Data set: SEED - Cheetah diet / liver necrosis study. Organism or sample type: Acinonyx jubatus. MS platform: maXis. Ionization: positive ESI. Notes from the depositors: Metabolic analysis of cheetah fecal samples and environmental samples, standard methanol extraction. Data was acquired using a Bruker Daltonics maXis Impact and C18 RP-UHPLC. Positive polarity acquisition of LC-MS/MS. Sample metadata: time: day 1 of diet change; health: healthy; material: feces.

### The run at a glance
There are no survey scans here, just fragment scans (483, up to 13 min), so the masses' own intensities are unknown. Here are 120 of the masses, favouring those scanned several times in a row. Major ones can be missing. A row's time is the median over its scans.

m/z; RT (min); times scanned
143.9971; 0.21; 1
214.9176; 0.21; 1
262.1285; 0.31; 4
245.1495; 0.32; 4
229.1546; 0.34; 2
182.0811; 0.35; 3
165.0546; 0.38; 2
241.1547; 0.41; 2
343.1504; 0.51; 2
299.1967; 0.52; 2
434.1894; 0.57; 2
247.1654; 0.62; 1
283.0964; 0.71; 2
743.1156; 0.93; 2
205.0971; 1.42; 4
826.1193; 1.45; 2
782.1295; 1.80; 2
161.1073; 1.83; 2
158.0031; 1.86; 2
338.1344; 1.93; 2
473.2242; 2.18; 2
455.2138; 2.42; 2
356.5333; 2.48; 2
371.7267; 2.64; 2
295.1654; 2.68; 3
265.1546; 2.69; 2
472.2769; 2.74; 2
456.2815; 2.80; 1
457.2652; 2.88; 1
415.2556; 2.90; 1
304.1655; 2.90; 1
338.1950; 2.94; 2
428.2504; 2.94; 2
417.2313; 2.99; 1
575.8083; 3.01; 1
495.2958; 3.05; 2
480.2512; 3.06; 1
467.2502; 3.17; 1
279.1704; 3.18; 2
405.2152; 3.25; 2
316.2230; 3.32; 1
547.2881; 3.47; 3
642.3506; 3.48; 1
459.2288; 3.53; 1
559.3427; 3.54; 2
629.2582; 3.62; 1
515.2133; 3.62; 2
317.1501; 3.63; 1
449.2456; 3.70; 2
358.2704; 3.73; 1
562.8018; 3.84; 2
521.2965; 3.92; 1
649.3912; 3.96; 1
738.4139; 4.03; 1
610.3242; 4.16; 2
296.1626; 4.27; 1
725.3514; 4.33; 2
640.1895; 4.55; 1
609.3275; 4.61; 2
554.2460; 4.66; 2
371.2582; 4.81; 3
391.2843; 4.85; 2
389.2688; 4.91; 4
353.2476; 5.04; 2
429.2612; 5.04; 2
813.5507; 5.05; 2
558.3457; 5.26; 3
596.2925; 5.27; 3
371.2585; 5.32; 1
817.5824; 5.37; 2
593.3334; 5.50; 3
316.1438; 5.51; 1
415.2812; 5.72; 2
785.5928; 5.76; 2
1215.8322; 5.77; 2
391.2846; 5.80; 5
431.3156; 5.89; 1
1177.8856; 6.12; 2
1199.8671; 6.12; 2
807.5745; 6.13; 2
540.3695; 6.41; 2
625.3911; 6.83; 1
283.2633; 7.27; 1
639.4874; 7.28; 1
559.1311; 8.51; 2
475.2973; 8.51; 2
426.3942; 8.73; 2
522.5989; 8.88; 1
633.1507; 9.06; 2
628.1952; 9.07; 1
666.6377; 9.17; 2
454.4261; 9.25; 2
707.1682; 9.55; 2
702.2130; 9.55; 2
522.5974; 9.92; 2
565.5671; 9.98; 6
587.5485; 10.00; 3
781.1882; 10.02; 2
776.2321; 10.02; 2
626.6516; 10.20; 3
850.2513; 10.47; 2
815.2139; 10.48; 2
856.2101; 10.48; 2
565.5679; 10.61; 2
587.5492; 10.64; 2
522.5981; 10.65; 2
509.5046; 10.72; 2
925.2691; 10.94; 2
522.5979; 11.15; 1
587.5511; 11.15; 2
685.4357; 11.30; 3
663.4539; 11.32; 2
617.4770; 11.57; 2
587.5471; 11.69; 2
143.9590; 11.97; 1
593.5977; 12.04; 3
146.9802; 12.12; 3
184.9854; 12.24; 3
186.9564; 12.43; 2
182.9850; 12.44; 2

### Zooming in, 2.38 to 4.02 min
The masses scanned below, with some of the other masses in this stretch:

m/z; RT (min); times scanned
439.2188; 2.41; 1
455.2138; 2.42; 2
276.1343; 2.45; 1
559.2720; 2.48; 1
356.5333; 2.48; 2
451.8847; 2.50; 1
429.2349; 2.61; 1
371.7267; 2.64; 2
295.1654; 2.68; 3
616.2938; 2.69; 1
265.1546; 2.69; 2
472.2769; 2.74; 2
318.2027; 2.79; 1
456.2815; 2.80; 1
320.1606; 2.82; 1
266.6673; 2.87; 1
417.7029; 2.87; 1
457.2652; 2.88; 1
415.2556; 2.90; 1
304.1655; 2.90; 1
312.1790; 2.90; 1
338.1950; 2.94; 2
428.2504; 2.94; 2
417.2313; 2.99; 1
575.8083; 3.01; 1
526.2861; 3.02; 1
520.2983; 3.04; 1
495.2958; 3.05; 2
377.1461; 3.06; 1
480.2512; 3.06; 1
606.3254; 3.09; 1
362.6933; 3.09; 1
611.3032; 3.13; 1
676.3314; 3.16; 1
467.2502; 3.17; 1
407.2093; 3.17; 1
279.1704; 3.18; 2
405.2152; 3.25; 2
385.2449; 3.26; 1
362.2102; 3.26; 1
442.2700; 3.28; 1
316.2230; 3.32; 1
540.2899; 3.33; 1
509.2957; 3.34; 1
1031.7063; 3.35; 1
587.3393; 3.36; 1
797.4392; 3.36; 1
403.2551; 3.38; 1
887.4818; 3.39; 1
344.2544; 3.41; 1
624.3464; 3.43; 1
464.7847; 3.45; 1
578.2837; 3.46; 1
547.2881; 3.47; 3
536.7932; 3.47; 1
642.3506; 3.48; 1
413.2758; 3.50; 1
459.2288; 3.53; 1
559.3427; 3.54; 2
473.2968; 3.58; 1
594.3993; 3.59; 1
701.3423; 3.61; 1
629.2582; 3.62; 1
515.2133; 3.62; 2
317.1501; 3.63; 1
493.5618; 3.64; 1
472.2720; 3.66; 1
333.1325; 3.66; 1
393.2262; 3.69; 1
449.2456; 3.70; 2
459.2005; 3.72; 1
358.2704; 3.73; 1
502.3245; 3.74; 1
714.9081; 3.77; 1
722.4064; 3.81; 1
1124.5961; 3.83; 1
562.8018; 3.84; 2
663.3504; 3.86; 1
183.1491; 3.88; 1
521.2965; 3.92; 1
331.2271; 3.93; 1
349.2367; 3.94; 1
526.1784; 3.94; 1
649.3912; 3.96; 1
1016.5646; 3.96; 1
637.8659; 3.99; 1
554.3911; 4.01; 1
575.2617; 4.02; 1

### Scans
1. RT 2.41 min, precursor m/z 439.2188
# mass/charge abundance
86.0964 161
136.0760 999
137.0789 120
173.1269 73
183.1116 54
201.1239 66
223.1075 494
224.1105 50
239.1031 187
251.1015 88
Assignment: C20H31N4O7+; most likely C20H30N4O7 as [M+H]+. No structure assigned. Class: Polypeptides.
Possible structures for C20H30N4O7 [M+H]+ (probability): 0.11 CC(C)CC(N)C(=O)NC(CO)C(=O)NC(Cc1ccc(O)cc1)C(=O)NCC(=O)O (in silico); 0.06 CCC(C)C(N)C(=O)NC(CO)C(=O)NC(Cc1ccc(O)cc1)C(=O)NCC(=O)O (in silico); 0.83 something else
Annotated peaks: 86.0964 C5H12N+; 136.0760 C8H10NO+; 201.1239 C9H17N2O3+; 223.1075 C11H15N2O3+; 239.1031 C11H15N2O4+

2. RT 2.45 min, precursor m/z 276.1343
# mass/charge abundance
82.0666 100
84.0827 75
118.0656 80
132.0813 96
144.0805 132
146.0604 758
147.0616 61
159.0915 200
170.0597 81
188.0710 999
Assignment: C14H18N3O3+; most likely C14H17N3O3 as [M+H]+. No structure assigned. Class: Carboxylic acids and derivatives.
Possible structures for C14H17N3O3 [M+H]+ (probability): 0.53 Alanyl-tryptophan, CC(N)C(=O)NC(Cc1c[nH]c2ccccc12)C(=O)O; 0.47 something else
Annotated peaks: 118.0656 C8H8N+ (C6H10N2O3 lost); 132.0813 C9H10N+ (C5H8N2O3 lost); 144.0805 C10H10N+ (C4H8N2O3 lost); 146.0604 C9H8NO+ (C5H10N2O2 lost); 159.0915 C10H11N2+ (C4H7NO3 lost); 170.0597 C11H8NO+ (C3H10N2O2 lost); 188.0710 C11H10NO2+ (C3H8N2O lost)

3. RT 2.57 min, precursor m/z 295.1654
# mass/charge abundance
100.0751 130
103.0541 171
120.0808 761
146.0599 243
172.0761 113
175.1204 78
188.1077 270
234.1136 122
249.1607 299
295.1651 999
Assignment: The ion is C15H23N2O4+.
Possible structures for C15H22N2O4 [M+H]+ (probability): 0.11 NCCCCC(NC(Cc1ccccc1)C(=O)O)C(=O)O; 0.06 2-(6-aminohexanoylamino)-3-(4-hydroxyphenyl)propanoic acid, NCCCCCC(=O)NC(Cc1ccc(O)cc1)C(=O)O; 0.83 something else
Annotated peaks: 100.0751 C5H10NO+ (C10H13NO3 lost); 103.0541 C8H7+ (C7H16N2O4 lost); 120.0808 C8H10N+ (C7H13NO4 lost); 146.0599 C9H8NO+ (C6H15NO3 lost); 188.1077 C12H14NO+ (C3H9NO3 lost); 249.1607 C14H21N2O2+ (CH2O2 lost); 295.1651 C15H23N2O4+ (precursor)

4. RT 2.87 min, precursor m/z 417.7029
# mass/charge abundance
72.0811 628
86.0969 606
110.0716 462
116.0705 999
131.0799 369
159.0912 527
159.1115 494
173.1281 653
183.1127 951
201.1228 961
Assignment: Low-mass fragments fit 173.1281 C8H17N2O2+, 159.0912 C10H11N2+, 116.0705 C5H10NO2+, 110.0716 C5H8N3+, 86.0969 C5H12N+, 72.0811 C4H10N+. Possible markers: 159.0912 (tryptophan immonium), 110.0716 (histidine immonium), 86.0969 (leucine or isoleucine immonium).

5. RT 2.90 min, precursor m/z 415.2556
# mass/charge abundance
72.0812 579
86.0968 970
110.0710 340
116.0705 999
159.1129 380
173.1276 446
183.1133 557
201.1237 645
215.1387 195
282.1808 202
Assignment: C19H35N4O6+; most likely C19H34N4O6 as [M+H]+. No structure assigned.
Possible structures for C19H34N4O6 [M+H]+ (probability): 0.09 CC(C)CC(N)C(=O)NC(CO)C(=O)NC(C(=O)N1CCCC1C(=O)O)C(C)C (in silico); 0.05 CCC(C)C(N)C(=O)NC(CO)C(=O)NC(C(=O)N1CCCC1C(=O)O)C(C)C (in silico); 0.86 something else
Annotated peaks: 72.0812 C4H10N+; 86.0968 C5H12N+; 110.0710 C5H8N3+; 116.0705 C5H10NO2+; 159.1129 C7H15N2O2+; 173.1276 C8H17N2O2+; 183.1133 C9H15N2O2+; 201.1237 C9H17N2O3+; 215.1387 C10H19N2O3+; 282.1808 C14H24N3O3+ (C5H11NO3 lost)

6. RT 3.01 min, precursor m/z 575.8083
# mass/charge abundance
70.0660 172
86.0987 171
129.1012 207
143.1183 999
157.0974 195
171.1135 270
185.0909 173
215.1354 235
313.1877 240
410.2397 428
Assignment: Low-mass fragments fit 157.0974 C7H13N2O2+, 143.1183 C7H15N2O+.

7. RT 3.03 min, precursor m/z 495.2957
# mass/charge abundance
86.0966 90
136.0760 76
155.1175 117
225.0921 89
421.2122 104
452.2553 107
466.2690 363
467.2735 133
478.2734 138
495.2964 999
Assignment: C28H39N4O4+; most likely C28H38N4O4 as [M+H]+. No structure assigned.
Possible structures for C28H38N4O4 [M+H]+ (probability): 0.14 O=C1CC2NCCCNCCCCN(CCCN1)C(=O)CCc1ccc(O)c(c1)Oc1ccc2cc1 (in silico); 0.03 O=C1CC2NCCCNCCCCN(CCCN1)C(=O)C(Cc1ccc(O)cc1)c1cc2ccc1O (in silico); 0.83 something else
Annotated peaks: 86.0966 C5H12N+; 136.0760 C8H10NO+; 155.1175 C8H15N2O+; 421.2122 C25H29N2O4+ (C3H10N2 lost); 452.2553 C26H34N3O4+ (C2H5N lost); 466.2690 C27H36N3O4+ (CH3N lost); 495.2964 C28H39N4O4+ (precursor)

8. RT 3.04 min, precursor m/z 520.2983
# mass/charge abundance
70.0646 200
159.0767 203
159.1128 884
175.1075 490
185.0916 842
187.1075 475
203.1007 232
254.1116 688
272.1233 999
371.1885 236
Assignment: C22H42N5O9+; most likely C22H41N5O9 as [M+H]+. No structure assigned. Class: Carboxylic acids and derivatives.
Annotated peaks: 70.0646 C4H8N+; 159.0767 C6H11N2O3+; 159.1128 C7H15N2O2+; 175.1075 C7H15N2O3+; 185.0916 C8H13N2O3+; 187.1075 C8H15N2O3+; 272.1233 C11H18N3O5+

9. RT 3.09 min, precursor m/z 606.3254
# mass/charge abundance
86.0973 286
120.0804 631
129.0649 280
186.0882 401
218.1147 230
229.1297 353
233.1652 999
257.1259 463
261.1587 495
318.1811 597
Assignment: C28H44N7O8+; most likely C28H43N7O8 as [M+H]+. No structure assigned. Class: Polypeptides.
Annotated peaks: 86.0973 C5H12N+; 120.0804 C8H10N+; 186.0882 C7H12N3O3+; 218.1147 C9H12N7+; 229.1297 C9H17N4O3+; 233.1652 C14H21N2O+; 257.1259 C12H19NO5+•; 261.1587 C13H19N5O+•; 318.1811 C17H24N3O3+

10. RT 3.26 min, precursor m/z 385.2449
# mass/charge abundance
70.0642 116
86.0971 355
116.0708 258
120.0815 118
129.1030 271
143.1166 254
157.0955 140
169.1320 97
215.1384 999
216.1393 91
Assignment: C18H33N4O5+; most likely C18H32N4O5 as [M+H]+. No structure assigned. Class: Polypeptides.
Possible structures for C18H32N4O5 [M+H]+ (probability): 0.09 CC(C)CC(NC(=O)CN)C(=O)N1CCCC1C(=O)NC(C(=O)O)C(C)C (in silico); 0.08 CCC(C)C(NC(=O)CN)C(=O)N1CCCC1C(=O)NC(C(=O)O)C(C)C (in silico); 0.83 something else
Annotated peaks: 70.0642 C4H8N+; 86.0971 C5H12N+; 116.0708 C5H10NO2+; 120.0815 C8H10N+; 129.1030 C6H13N2O+; 215.1384 C10H19N2O3+ (C8H14N2O2 lost)

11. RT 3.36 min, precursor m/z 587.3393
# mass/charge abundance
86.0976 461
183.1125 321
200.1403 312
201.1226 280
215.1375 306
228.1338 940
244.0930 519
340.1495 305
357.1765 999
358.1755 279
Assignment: C26H47N6O9+; most likely C26H46N6O9 as [M+H]+. No structure assigned.
Annotated peaks: 183.1125 C9H15N2O2+; 201.1226 C9H17N2O3+; 228.1338 C10H18N3O3+; 244.0930 C9H14N3O5+; 340.1495 C15H22N3O6+; 357.1765 C15H25N4O6+

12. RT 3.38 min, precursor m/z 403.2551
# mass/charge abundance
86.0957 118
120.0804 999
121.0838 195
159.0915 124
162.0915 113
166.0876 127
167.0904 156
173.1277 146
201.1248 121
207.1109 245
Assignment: C18H35N4O6+; most likely C18H34N4O6 as [M+H]+. No structure assigned. A better scan would help confirm this.
Annotated peaks: 86.0957 C5H12N+; 120.0804 C8H10N+; 159.0915 C10H11N2+; 162.0915 C10H12NO+; 173.1277 C8H17N2O2+

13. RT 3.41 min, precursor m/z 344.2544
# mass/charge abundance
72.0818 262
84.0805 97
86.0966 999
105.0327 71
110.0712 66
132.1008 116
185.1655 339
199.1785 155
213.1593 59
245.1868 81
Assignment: C17H34N3O4+; most likely C17H33N3O4 as [M+H]+. No structure assigned. Class: Polypeptides.
Possible structures for C17H33N3O4 [M+H]+ (probability): 0.06 Val-Ile-Ile, CCC(C)C(NC(=O)C(NC(=O)C(N)C(C)C)C(C)CC)C(=O)O; 0.04 Val-Ile-Leu, CCC(C)C(NC(=O)C(N)C(C)C)C(=O)NC(CC(C)C)C(=O)O; 0.03 Val-Leu-Ile, CCC(C)C(NC(=O)C(CC(C)C)NC(=O)C(N)C(C)C)C(=O)O; 0.87 something else
Annotated peaks: 84.0805 C5H10N+; 86.0966 C5H12N+; 105.0327 C7H5O+; 110.0712 C5H8N3+; 185.1655 C10H21N2O+ (C7H13NO3 lost); 213.1593 C11H21N2O2+ (C6H13NO2 lost); 245.1868 C12H25N2O3+ (C5H9NO lost)

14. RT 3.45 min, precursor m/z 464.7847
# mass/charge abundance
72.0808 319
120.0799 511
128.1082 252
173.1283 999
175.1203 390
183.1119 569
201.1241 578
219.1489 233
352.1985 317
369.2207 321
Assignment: Low-mass fragments fit 173.1283 C8H17N2O2+, 72.0808 C4H10N+.

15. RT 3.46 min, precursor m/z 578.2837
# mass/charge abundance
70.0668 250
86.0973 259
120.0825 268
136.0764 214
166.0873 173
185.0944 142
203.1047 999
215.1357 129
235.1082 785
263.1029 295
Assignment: C27H40N5O9+; most likely C27H39N5O9 as [M+H]+. No structure assigned. Class: Polypeptides. A better scan would help confirm this.
Possible structures for C27H39N5O9 [M+H]+ (probability): 0.09 CC(C)CC(NC(=O)C(Cc1ccccc1)NC(=O)C(N)CC(=O)O)C(=O)N1CCCC1C(=O)NC(CO)C(=O)O (in silico); 0.06 CCC(C)C(NC(=O)C(Cc1ccccc1)NC(=O)C(N)CC(=O)O)C(=O)N1CCCC1C(=O)NC(CO)C(=O)O (in silico); 0.85 something else
Annotated peaks: 86.0973 C5H12N+; 136.0764 C8H10NO+; 166.0873 C9H12NO2+; 185.0944 C11H11N3+•; 203.1047 C11H13N3O+•; 235.1082 C12H15N2O3+; 263.1029 C13H15N2O4+

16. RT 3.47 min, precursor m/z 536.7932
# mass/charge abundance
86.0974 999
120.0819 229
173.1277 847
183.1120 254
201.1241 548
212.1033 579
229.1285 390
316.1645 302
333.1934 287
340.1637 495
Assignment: No confident match or formula.

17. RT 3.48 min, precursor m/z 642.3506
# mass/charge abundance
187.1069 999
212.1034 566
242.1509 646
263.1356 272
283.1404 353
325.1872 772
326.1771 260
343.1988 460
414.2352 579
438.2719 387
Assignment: Best ion formula, uncertain: C32H52NO12+. The call may need more than this one scan.

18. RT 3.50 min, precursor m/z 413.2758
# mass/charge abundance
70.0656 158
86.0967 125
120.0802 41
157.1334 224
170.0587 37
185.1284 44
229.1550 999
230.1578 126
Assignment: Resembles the [M+H]+ spectrum of diprotin A (CCC(C)C(N)C(=O)N1CCCC1C(=O)NC(C(=O)O)C(C)CC, m/z 342.2387); the precursor differs by +C3H5NO. Formula C20H36N4O5, [M+H]+. The link is tentative.
Annotated peaks: 70.0656 C4H8N+; 86.0967 C5H12N+; 157.1334 C8H17N2O+; 229.1550 C11H21N2O3+ (C9H16N2O2 lost)

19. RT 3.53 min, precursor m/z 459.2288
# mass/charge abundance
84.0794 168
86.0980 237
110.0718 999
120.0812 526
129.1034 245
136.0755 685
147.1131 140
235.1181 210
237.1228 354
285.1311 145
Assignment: Low-mass fragments fit 147.1131 C6H15N2O2+, 136.0755 C8H10NO+, 120.0812 C8H10N+. Possible markers: 136.0755 (tyrosine immonium), 120.0812 (phenylalanine immonium).

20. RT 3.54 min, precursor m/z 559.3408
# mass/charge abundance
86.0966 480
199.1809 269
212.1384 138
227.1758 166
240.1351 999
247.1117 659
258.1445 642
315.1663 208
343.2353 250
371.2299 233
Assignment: Low-mass fragments fit 86.0966 C5H12N+. Possible markers: 86.0966 (leucine or isoleucine immonium).

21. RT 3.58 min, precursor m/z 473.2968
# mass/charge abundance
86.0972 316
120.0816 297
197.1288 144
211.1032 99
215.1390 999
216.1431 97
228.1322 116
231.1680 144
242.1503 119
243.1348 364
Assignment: Best ion formula, uncertain: C22H41N4O7+.
Annotated peaks: 86.0972 C5H12N+; 120.0816 C8H10N+; 197.1288 C10H17N2O2+; 211.1032 C5H15N4O5+; 215.1390 C10H19N2O3+; 242.1503 C11H20N3O3+; 243.1348 C11H19N2O4+

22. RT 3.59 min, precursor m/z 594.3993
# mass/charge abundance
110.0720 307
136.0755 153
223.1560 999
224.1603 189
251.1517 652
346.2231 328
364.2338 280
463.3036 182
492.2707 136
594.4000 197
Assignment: C29H52N7O6+; most likely C29H51N7O6 as [M+H]+. No structure assigned.
Annotated peaks: 110.0720 C5H8N3+; 136.0755 C8H10NO+; 223.1560 C11H19N4O+; 251.1517 C14H21NO3+•; 364.2338 C18H30N5O3+; 463.3036 C23H39N6O4+ (C6H13NO2 lost); 492.2707 C23H36N6O6+•; 594.4000 C29H52N7O6+ (precursor)

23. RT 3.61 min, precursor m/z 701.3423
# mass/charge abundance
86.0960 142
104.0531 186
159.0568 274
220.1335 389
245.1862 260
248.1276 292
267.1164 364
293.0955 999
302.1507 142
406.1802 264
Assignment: Low-mass fragments fit 86.0960 C5H12N+.

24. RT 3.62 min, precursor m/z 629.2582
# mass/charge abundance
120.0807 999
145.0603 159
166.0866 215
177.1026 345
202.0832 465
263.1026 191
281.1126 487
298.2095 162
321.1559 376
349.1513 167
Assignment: Low-mass fragments fit 166.0866 C9H12NO2+, 145.0603 C5H9N2O3+, 120.0807 C8H10N+. Possible markers: 120.0807 (phenylalanine immonium).

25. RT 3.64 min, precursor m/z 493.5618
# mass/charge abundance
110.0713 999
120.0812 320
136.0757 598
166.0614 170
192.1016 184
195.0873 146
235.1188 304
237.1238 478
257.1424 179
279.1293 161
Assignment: Low-mass fragments fit 136.0757 C8H10NO+, 120.0812 C8H10N+, 110.0713 C5H8N3+. Possible markers: 136.0757 (tyrosine immonium), 120.0812 (phenylalanine immonium), 110.0713 (histidine immonium).

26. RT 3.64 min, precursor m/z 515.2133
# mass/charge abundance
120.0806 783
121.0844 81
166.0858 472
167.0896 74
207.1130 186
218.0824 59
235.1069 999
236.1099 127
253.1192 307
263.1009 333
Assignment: C25H31N4O8+; most likely C25H30N4O8 as [M+H]+. No structure assigned. Class: Polypeptides.
Possible structures for C25H30N4O8 [M+H]+ (probability): 0.17 NC(CC(=O)O)C(=O)NC(Cc1ccccc1)C(=O)NC(CO)C(=O)NC(Cc1ccccc1)C(=O)O (in silico); 0.05 NC(Cc1ccccc1)C(=O)NC(CC(=O)O)C(=O)NC(CO)C(=O)NC(Cc1ccccc1)C(=O)O (in silico); 0.78 something else
Annotated peaks: 120.0806 C8H10N+; 166.0858 C9H12NO2+; 207.1130 C11H15N2O2+; 235.1069 C12H15N2O3+; 253.1192 C12H17N2O4+

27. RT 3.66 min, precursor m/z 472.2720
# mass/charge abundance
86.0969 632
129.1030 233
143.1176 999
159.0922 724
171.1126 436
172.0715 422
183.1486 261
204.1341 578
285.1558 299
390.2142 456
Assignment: Low-mass fragments fit 172.0715 C6H10N3O3+, 171.1126 C8H15N2O2+, 159.0922 C10H11N2+, 143.1176 C7H15N2O+, 86.0969 C5H12N+. Possible markers: 159.0922 (tryptophan immonium), 86.0969 (leucine or isoleucine immonium).

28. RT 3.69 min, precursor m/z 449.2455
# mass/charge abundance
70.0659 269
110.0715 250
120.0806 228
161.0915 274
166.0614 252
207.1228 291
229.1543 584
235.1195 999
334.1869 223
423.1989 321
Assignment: Probably not a sample metabolite as such: magnesium adduct ion, MgC17H37N4O8+.

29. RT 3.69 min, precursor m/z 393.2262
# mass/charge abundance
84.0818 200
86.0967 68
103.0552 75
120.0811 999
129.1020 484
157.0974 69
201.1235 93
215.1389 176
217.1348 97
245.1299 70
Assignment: Low-mass fragments fit 157.0974 C7H13N2O2+, 129.1020 C6H13N2O+, 120.0811 C8H10N+, 86.0967 C5H12N+. Possible markers: 120.0811 (phenylalanine immonium).

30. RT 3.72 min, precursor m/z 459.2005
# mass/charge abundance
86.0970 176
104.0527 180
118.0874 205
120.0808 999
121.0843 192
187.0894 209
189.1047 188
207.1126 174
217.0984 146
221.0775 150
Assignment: Low-mass fragments fit 120.0808 C8H10N+, 86.0970 C5H12N+. Possible markers: 120.0808 (phenylalanine immonium), 86.0970 (leucine or isoleucine immonium).

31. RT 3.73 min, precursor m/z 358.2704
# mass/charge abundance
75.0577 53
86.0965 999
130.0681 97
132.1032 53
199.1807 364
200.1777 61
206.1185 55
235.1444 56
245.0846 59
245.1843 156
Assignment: C18H36N3O4+; most likely C18H35N3O4 as [M+H]+. No structure assigned. A better scan would help confirm this.
Possible structures for C18H35N3O4 [M+H]+ (probability): 0.12 Leu-leu-leu, CC(C)CC(N)C(=O)NC(CC(C)C)C(=O)NC(CC(C)C)C(=O)O; 0.03 Leu-Leu-Ile, CCC(C)C(NC(=O)C(CC(C)C)NC(=O)C(N)CC(C)C)C(=O)O; 0.03 Ile-Ile-Ile, CCC(C)C(N)C(=O)NC(C(=O)NC(C(=O)O)C(C)CC)C(C)CC; 0.82 something else
Annotated peaks: 86.0965 C5H12N+; 199.1807 C11H23N2O+ (C7H13NO3 lost)

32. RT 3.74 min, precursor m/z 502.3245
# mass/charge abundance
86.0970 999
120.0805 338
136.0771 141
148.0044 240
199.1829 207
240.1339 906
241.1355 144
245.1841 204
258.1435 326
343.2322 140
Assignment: Best ion formula, uncertain: C23H44N5O7+. A better scan would help confirm this.
Annotated peaks: 86.0970 C5H12N+; 120.0805 C8H10N+; 240.1339 C11H18N3O3+

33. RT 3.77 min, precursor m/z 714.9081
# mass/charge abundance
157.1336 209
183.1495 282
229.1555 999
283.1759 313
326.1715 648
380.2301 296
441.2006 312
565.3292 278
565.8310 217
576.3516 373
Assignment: Low-mass fragments fit 157.1336 C8H17N2O+.

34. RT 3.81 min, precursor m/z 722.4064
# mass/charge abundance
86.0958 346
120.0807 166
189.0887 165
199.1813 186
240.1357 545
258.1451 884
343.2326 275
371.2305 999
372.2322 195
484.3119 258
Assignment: C34H56N7O10+; most likely C34H55N7O10 as [M+H]+. No structure assigned. Class: Polypeptides.
Annotated peaks: 86.0958 C5H12N+; 120.0807 C8H10N+; 189.0887 C8H9N6+; 199.1813 C11H23N2O+; 240.1357 C13H20O4+•; 258.1451 C11H20N3O4+; 343.2326 C14H29N7O3+•

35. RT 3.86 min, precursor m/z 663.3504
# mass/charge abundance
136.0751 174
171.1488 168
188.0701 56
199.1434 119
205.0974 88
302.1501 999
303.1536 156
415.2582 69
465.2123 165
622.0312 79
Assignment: [M+H]+ of C35H46N6O7; probably Tynorphin, CC(C)C(N)C(=O)NC(C(=O)NC(Cc1ccc(O)cc1)C(=O)N1CCCC1C(=O)NC(Cc1c[nH]c2ccccc12)C(=O)O)C(C)C or a near isomer. Class: Polypeptides.
Annotated peaks: 136.0751 C8H10NO+; 171.1488 C9H19N2O+; 188.0701 C11H10NO2+; 199.1434 C10H19N2O2+; 205.0974 C11H13N2O2+; 302.1501 C16H20N3O3+; 415.2582 C24H35N2O4+; 465.2123 C25H29N4O5+ (C10H18N2O2 lost)

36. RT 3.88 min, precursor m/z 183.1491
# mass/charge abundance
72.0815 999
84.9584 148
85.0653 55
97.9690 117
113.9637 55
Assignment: Best ion formula, uncertain: C10H19N2O+.
Annotated peaks: 72.0815 C4H10N+ (C6H9NO lost); 85.0653 C5H9O+ (C5H10N2 lost)

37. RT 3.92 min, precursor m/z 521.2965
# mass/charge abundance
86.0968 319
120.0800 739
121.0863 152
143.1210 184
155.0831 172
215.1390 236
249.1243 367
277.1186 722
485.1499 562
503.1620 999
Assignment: Best ion formula, uncertain: C26H41N4O7+.
Annotated peaks: 86.0968 C5H12N+; 120.0800 C8H10N+; 215.1390 C10H19N2O3+; 249.1243 C13H17N2O3+; 277.1186 C14H17N2O4+

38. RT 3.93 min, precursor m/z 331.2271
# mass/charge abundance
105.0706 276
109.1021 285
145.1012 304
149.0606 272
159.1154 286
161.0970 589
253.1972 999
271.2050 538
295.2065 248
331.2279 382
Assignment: C21H31O3+; most likely C21H30O3 as [M+H]+. No structure assigned. A better scan would help confirm this.
Possible structures for C21H30O3 [M+H]+ (probability): 0.32 Dehydroepiandrosterone acetate, CC(=O)OC1CCC2(C)C(=CCC3C4CCC(=O)C4(C)CCC32)C1; 0.68 something else
Annotated peaks: 105.0706 C8H9+; 109.1021 C8H13+; 145.1012 C11H13+ (C10H18O3 lost); 149.0606 C9H9O2+ (C12H22O lost); 161.0970 C11H13O+ (C10H18O2 lost); 271.2050 C19H27O+ (C2H4O2 lost); 295.2065 C21H27O+ (2 H2O lost); 331.2279 C21H31O3+ (precursor)

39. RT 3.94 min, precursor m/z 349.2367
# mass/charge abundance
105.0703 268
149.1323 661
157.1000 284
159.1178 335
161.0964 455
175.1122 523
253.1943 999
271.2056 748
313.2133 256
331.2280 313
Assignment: Candidate ion formulas, none certain: C21H33O4+, score 0.94. If right, neutral C21H32O4, [M+H]+. Assuming C21H33O4+: peaks explained: 331.2280 C21H31O3+, 271.2056 C19H27O+, 253.1943 C19H25+, 175.1122 C12H15O+, 161.0964 C11H13O+, 159.1178 C12H15+, 149.1323 C11H17+, 105.0703 C8H9+.

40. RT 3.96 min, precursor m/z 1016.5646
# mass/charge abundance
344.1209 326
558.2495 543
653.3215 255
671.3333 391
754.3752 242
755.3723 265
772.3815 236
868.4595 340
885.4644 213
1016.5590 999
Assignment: Best ion formula, uncertain: C44H78N11O16+.
Annotated peaks: 755.3723 C35H55N4O14+; 1016.5590 C44H78N11O16+ (precursor)

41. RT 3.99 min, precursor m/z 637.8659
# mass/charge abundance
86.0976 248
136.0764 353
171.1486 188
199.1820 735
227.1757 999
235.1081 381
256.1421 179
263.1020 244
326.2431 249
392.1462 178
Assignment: Unassigned.

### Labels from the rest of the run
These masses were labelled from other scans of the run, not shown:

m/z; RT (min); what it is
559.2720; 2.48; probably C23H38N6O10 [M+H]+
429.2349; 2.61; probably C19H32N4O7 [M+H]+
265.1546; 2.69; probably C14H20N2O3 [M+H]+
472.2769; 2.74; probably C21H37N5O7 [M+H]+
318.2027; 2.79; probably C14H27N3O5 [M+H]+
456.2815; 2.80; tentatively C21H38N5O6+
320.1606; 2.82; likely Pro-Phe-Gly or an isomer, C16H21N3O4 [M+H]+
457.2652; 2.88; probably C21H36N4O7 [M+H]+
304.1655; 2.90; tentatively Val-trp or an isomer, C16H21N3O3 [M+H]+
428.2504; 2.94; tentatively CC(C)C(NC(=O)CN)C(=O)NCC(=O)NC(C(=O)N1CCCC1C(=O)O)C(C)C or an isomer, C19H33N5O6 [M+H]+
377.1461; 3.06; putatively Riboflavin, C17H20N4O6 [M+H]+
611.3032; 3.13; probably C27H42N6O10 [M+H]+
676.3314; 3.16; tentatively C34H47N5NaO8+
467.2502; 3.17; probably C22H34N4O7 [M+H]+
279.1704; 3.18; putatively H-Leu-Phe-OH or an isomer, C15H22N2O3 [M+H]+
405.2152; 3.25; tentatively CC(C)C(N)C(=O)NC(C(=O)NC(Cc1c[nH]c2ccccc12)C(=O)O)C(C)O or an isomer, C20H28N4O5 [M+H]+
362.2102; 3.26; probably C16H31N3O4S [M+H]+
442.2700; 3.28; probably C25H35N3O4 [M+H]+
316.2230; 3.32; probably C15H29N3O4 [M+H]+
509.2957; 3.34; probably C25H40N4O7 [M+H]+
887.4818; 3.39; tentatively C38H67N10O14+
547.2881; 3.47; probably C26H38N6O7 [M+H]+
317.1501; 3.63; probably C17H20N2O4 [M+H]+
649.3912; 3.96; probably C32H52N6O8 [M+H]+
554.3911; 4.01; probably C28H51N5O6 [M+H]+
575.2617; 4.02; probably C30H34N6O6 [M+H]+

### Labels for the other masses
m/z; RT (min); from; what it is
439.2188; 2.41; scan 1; probably C20H30N4O7 [M+H]+
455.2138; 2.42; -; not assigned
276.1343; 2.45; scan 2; probably C14H17N3O3 [M+H]+
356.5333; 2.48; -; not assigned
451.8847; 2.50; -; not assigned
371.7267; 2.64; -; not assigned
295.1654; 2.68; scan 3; C15H23N2O4+
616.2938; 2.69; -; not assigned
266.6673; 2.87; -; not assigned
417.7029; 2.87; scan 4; not assigned
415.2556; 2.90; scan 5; probably C19H34N4O6 [M+H]+
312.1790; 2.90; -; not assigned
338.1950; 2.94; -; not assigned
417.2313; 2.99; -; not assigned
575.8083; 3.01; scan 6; not assigned
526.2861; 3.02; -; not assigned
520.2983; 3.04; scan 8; probably C22H41N5O9 [M+H]+
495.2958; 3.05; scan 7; probably C28H38N4O4 [M+H]+
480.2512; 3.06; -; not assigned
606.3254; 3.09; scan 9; probably C28H43N7O8 [M+H]+
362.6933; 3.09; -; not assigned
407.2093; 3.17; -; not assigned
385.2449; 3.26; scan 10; probably C18H32N4O5 [M+H]+
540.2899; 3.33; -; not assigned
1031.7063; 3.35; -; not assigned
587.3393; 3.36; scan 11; probably C26H46N6O9 [M+H]+
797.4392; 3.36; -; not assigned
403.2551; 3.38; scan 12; probably C18H34N4O6 [M+H]+
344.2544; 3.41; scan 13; probably C17H33N3O4 [M+H]+
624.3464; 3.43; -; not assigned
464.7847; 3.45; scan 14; not assigned
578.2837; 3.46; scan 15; probably C27H39N5O9 [M+H]+
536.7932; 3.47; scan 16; not assigned
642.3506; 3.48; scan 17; tentatively C32H52NO12+
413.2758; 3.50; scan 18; probably C20H36N4O5 [M+H]+
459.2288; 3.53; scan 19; not assigned
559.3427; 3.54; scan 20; not assigned
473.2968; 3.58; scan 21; tentatively C22H41N4O7+
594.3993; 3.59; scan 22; probably C29H51N7O6 [M+H]+
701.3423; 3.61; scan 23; not assigned
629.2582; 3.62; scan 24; not assigned
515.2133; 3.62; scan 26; probably C25H30N4O8 [M+H]+
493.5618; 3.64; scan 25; not assigned
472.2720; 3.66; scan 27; not assigned
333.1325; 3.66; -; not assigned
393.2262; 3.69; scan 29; not assigned
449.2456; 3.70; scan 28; probably a magnesium adduct ion
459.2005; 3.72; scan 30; not assigned
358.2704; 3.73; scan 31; probably C18H35N3O4 [M+H]+
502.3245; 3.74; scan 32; tentatively C23H44N5O7+
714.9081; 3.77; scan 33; not assigned
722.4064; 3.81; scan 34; probably C34H55N7O10 [M+H]+
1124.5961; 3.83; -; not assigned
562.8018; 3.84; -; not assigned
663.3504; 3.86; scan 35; likely Tynorphin or an isomer, C35H46N6O7 [M+H]+
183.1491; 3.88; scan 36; tentatively C10H19N2O+
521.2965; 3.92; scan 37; tentatively C26H41N4O7+
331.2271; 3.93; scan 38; probably C21H30O3 [M+H]+
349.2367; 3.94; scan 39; not assigned
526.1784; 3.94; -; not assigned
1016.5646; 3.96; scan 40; tentatively C44H78N11O16+
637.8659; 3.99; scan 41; not assigned